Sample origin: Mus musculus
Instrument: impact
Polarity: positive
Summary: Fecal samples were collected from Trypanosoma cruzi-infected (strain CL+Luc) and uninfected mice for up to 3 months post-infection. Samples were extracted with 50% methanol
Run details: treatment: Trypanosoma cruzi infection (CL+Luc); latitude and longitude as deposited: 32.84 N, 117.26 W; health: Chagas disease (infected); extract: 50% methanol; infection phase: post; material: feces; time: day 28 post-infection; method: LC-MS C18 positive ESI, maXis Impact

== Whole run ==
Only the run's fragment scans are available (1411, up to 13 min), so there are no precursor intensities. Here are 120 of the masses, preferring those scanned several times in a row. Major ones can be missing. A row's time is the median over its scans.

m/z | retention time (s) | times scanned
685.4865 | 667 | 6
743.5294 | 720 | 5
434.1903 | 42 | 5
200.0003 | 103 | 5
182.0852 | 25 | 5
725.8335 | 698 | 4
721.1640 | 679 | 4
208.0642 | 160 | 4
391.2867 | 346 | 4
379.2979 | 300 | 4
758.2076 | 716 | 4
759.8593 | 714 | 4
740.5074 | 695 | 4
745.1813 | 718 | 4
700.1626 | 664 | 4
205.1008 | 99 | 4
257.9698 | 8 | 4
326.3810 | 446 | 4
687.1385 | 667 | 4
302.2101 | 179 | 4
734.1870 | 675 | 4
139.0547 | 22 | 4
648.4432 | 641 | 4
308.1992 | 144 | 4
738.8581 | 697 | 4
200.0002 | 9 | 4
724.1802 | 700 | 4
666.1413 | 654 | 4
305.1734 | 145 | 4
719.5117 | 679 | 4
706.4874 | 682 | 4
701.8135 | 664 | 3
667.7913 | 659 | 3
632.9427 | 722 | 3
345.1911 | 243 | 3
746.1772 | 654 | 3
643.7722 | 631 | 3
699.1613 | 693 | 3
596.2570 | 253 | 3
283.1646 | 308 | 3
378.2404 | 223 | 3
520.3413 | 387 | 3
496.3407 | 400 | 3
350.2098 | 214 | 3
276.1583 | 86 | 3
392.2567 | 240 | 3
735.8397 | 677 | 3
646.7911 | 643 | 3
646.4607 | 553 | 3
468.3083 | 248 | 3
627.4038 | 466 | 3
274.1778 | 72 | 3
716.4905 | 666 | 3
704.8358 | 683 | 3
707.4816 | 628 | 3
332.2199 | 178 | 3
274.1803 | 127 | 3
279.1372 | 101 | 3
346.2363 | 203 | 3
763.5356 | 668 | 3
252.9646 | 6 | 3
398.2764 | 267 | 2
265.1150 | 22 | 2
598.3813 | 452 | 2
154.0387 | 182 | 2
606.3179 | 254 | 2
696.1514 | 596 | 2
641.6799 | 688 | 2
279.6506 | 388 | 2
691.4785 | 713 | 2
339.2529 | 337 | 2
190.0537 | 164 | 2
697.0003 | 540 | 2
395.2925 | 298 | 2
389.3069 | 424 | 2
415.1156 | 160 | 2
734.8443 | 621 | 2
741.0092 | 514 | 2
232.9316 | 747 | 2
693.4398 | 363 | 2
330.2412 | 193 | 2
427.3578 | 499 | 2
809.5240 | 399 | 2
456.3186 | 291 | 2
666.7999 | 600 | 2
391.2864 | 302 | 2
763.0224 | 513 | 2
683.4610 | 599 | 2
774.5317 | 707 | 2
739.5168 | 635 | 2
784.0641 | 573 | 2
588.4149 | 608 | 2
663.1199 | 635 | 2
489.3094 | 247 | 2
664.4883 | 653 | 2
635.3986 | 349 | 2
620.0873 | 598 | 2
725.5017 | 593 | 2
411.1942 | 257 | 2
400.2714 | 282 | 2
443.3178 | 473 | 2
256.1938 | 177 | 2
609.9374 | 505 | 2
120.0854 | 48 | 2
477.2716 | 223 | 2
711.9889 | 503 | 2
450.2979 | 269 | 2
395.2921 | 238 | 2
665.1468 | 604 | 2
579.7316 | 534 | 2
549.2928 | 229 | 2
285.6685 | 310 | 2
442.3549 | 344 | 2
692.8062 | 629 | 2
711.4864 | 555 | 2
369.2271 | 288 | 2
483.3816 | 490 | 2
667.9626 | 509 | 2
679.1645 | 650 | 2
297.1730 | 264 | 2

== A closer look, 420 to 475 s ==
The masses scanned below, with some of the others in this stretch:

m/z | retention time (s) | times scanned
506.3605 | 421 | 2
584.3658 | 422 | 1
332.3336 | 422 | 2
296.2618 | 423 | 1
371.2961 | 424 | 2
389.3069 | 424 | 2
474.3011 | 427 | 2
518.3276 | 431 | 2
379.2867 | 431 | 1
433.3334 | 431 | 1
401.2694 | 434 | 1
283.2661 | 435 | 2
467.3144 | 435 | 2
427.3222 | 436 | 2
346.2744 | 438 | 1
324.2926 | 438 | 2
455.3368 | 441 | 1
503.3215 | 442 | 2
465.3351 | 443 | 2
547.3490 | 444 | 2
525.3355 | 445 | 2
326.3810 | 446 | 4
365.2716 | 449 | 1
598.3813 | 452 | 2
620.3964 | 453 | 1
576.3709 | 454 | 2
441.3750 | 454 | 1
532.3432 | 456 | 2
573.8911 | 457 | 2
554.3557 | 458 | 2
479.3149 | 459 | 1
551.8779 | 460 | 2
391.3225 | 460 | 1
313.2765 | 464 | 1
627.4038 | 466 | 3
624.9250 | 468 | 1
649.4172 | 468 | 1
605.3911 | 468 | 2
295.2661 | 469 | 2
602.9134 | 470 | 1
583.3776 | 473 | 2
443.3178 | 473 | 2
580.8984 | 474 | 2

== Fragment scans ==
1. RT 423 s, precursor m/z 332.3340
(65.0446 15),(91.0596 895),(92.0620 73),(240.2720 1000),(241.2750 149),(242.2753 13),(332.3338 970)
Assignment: The ion is C23H42N+. This scan alone may not settle the call. Much of the strong signal is not assigned to this ion.

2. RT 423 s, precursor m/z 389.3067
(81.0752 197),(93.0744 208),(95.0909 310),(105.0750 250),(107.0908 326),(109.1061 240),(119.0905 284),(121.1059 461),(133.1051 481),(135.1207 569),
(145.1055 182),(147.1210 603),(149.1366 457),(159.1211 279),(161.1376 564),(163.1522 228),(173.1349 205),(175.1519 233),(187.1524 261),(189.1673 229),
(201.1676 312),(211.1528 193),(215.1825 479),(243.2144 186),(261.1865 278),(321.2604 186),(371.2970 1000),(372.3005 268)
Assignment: The ion is C25H41O3+. This scan alone may not settle the call. Much of the strong signal is not assigned to this ion.

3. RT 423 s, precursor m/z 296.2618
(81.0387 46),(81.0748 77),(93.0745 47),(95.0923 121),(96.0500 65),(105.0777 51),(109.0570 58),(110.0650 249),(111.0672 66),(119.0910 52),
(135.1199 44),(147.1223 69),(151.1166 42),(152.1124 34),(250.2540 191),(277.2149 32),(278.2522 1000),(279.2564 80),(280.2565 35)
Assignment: Tentative composition C18H34NO2+.

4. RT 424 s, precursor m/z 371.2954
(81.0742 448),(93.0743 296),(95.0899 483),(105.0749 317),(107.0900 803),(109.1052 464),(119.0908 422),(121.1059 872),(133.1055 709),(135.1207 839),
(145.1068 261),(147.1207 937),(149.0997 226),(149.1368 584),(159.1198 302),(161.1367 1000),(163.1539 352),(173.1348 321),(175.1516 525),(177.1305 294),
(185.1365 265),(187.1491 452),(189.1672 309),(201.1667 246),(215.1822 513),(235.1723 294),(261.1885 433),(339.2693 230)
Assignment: Tentative composition C25H39O2+. This scan alone may not settle the call. Much of the strong signal is not assigned to this ion.

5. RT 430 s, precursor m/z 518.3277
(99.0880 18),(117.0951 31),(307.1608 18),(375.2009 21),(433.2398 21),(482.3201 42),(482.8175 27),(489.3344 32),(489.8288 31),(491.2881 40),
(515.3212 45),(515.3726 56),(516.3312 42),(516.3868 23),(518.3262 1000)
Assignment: Tentative composition C26H49NO7P+. This scan alone may not settle the call.

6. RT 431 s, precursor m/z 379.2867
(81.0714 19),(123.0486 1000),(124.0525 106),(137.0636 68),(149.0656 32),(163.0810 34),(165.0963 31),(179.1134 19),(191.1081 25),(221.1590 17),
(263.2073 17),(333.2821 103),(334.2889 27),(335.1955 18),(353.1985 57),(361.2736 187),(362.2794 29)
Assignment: Ion C23H39O4+, likely [M+H]+ of C23H38O4; structure open. Much of the strong signal is not assigned to this ion.

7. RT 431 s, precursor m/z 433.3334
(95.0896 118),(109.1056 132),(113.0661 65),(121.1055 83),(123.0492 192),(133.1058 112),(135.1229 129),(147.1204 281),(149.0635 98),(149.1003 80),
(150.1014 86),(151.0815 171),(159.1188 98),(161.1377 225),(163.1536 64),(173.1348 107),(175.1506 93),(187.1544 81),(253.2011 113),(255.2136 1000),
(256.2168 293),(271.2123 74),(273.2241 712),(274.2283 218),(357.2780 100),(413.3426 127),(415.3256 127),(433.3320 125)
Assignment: Tentative composition C27H45O4+. This scan alone may not settle the call.

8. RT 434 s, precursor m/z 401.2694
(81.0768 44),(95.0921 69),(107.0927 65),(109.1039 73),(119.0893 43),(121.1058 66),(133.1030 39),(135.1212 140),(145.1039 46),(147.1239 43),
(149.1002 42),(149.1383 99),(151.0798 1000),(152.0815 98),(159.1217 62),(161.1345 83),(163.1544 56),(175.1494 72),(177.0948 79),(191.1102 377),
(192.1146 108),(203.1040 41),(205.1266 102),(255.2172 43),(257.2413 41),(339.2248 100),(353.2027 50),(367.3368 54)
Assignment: Comes out with scan 6, and together they fit one molecule, C23H38O4, as [M+H]+ there and [M+Na]+ here. The ion is then C23H38NaO4+.

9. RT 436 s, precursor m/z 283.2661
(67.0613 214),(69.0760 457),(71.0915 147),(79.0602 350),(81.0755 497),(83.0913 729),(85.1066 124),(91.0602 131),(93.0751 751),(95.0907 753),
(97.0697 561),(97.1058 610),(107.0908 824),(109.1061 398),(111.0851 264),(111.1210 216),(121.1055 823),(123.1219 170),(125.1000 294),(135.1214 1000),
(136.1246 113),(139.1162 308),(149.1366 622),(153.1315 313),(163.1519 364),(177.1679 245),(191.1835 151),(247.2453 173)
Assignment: Tentative composition C18H35O2+. This scan alone may not settle the call. Much of the strong signal is not assigned to this ion.

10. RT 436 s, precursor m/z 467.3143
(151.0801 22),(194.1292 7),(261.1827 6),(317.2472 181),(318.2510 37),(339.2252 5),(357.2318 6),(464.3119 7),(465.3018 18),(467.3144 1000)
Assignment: Tentative composition C28H44NaO4+. This scan alone may not settle the call.
Peak formulas, by exact mass: 317.2472 C19H34NaO2+; 467.3144 C28H44NaO4+ (precursor)

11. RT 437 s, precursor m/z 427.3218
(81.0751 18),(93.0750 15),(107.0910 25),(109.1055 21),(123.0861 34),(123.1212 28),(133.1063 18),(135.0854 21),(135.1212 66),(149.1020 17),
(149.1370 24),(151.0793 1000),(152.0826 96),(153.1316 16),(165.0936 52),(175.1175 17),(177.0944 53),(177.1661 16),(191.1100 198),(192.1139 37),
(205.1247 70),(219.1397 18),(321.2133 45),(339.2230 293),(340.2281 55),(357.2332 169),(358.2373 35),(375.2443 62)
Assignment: Ion C28H43O3+, likely [M+H]+ of C28H42O3; structure open. Much of the strong signal is not assigned to this ion.

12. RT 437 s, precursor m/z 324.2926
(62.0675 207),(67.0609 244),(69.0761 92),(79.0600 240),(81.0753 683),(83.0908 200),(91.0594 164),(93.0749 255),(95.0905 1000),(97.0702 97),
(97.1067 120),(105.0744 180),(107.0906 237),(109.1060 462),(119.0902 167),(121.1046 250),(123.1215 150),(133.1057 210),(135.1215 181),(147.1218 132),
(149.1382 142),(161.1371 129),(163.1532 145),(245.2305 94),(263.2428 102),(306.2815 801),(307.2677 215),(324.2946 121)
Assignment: Tentative composition C20H38NO2+. This scan alone may not settle the call. Much of the strong signal is not assigned to this ion.

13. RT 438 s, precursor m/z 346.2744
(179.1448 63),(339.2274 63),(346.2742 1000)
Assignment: Tentative composition C22H36NO2+. This scan alone may not settle the call.
Peak formulas, by exact mass: 179.1448 C12H19O+; 346.2742 C22H36NO2+ (precursor)

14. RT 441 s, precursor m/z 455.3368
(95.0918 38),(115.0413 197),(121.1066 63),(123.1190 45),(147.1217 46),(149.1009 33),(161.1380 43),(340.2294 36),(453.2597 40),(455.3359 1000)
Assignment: Tentative composition C24H48NaO6+. This scan alone may not settle the call.

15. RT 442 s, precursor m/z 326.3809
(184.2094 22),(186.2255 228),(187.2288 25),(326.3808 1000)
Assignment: Tentative composition C22H48N+. This scan alone may not settle the call.

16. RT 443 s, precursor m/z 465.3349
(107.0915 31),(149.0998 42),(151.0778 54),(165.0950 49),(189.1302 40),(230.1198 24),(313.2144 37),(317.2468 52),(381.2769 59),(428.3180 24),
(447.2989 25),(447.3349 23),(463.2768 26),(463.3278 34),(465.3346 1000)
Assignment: Tentative composition C29H46NaO3+. This ion alone may not settle the call.

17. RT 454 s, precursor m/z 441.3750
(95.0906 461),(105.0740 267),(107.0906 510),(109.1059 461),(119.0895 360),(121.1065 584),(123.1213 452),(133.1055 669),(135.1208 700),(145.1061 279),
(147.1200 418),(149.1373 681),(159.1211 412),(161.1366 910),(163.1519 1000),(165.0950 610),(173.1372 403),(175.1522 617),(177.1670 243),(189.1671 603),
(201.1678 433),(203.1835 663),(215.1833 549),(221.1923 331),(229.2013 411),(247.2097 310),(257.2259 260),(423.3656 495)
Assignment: The ion is C30H49O2+. This scan alone may not settle the call. Much of the strong signal is not assigned to this ion.

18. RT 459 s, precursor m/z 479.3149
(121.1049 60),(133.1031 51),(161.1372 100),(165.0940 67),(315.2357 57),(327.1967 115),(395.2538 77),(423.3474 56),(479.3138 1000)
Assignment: Tentative composition C29H44NaO4+. This scan alone may not settle the call.

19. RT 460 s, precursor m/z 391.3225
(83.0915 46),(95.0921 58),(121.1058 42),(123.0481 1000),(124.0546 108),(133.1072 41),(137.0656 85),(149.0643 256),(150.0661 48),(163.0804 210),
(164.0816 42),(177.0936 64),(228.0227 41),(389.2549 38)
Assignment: Tentative composition C25H43O3+. This scan alone may not settle the call. Much of the strong signal is not assigned to this ion.

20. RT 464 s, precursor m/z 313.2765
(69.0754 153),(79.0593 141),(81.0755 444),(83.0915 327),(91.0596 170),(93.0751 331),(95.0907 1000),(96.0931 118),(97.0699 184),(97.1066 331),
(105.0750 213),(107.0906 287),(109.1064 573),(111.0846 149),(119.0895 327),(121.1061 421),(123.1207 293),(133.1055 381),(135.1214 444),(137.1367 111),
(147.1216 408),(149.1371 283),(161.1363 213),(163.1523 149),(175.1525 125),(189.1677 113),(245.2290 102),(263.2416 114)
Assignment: Tentative composition C19H37O3+. This scan alone may not settle the call. Much of the strong signal is not assigned to this ion.

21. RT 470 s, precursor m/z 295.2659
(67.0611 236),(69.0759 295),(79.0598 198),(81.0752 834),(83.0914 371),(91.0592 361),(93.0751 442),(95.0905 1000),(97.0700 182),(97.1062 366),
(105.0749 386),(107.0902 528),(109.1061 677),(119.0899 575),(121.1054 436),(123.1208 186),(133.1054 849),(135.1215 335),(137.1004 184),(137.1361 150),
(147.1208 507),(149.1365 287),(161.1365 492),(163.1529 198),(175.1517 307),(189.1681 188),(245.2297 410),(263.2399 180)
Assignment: The ion is C19H35O2+. This scan alone may not settle the call. Much of the strong signal is not assigned to this ion.

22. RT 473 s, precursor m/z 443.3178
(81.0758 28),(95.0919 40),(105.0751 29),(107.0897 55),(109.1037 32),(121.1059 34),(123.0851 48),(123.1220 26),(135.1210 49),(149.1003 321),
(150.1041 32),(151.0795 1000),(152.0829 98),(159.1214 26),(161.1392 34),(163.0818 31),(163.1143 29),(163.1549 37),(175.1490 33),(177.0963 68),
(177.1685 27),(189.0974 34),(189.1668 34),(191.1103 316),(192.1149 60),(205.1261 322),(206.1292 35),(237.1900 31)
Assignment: Tentative composition C28H43O4+. This scan alone may not settle the call. Much of the strong signal is not assigned to this ion.

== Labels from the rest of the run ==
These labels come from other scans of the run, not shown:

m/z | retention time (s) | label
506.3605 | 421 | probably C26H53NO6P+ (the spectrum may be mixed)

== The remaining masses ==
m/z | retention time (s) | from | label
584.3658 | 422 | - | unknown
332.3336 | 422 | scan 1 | probably C23H42N+ (the spectrum may be mixed)
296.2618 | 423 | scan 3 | tentatively C18H34NO2+
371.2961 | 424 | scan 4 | tentatively C25H39O2+ (the spectrum may be mixed)
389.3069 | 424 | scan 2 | probably C25H41O3+ (the spectrum may be mixed)
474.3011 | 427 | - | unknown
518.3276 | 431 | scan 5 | tentatively C26H49NO7P+
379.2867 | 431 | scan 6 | probably C23H38O4 [M+H]+ (the spectrum may be mixed)
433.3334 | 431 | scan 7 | tentatively C27H45O4+
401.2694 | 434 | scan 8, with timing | probably [M+Na]+ of the molecule that gives 379.2867 (C23H38O4)
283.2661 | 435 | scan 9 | tentatively C18H35O2+ (the spectrum may be mixed)
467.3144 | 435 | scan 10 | tentatively C28H44NaO4+
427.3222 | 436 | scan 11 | probably C28H42O3 [M+H]+ (the spectrum may be mixed)
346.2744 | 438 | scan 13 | tentatively C22H36NO2+
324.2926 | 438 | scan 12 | tentatively C20H38NO2+ (the spectrum may be mixed)
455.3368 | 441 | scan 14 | tentatively C24H48NaO6+
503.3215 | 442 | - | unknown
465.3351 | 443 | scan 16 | tentatively C29H46NaO3+
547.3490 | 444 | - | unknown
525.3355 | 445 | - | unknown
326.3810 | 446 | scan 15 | tentatively C22H48N+
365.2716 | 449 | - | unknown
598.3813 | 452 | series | probably a PEG-type polymer or detergent, in a series 44.026 Da apart in neutral mass
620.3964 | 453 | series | probably a PEG-type polymer or detergent, in a series 44.026 Da apart in neutral mass
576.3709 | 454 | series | probably a PEG-type polymer or detergent, in a series 44.026 Da apart in neutral mass
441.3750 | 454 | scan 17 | probably C30H49O2+ (the spectrum may be mixed)
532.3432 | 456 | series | probably a PEG-type polymer or detergent, in a series 44.026 Da apart in neutral mass
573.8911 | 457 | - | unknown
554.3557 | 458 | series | probably a PEG-type polymer or detergent, in a series 44.026 Da apart in neutral mass
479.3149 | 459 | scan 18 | tentatively C29H44NaO4+
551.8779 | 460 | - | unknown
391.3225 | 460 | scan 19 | tentatively C25H43O3+ (the spectrum may be mixed)
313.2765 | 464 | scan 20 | tentatively C19H37O3+ (the spectrum may be mixed)
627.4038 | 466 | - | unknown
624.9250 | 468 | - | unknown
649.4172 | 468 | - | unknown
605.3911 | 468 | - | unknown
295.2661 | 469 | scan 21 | probably C19H35O2+ (the spectrum may be mixed)
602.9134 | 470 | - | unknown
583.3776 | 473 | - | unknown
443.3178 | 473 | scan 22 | tentatively C28H43O4+ (the spectrum may be mixed)
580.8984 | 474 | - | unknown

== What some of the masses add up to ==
- At 431 s, 2 masses probably come from one molecule, C23H38O4: 379.2867 [M+H]+ and 401.2694 [M+Na]+.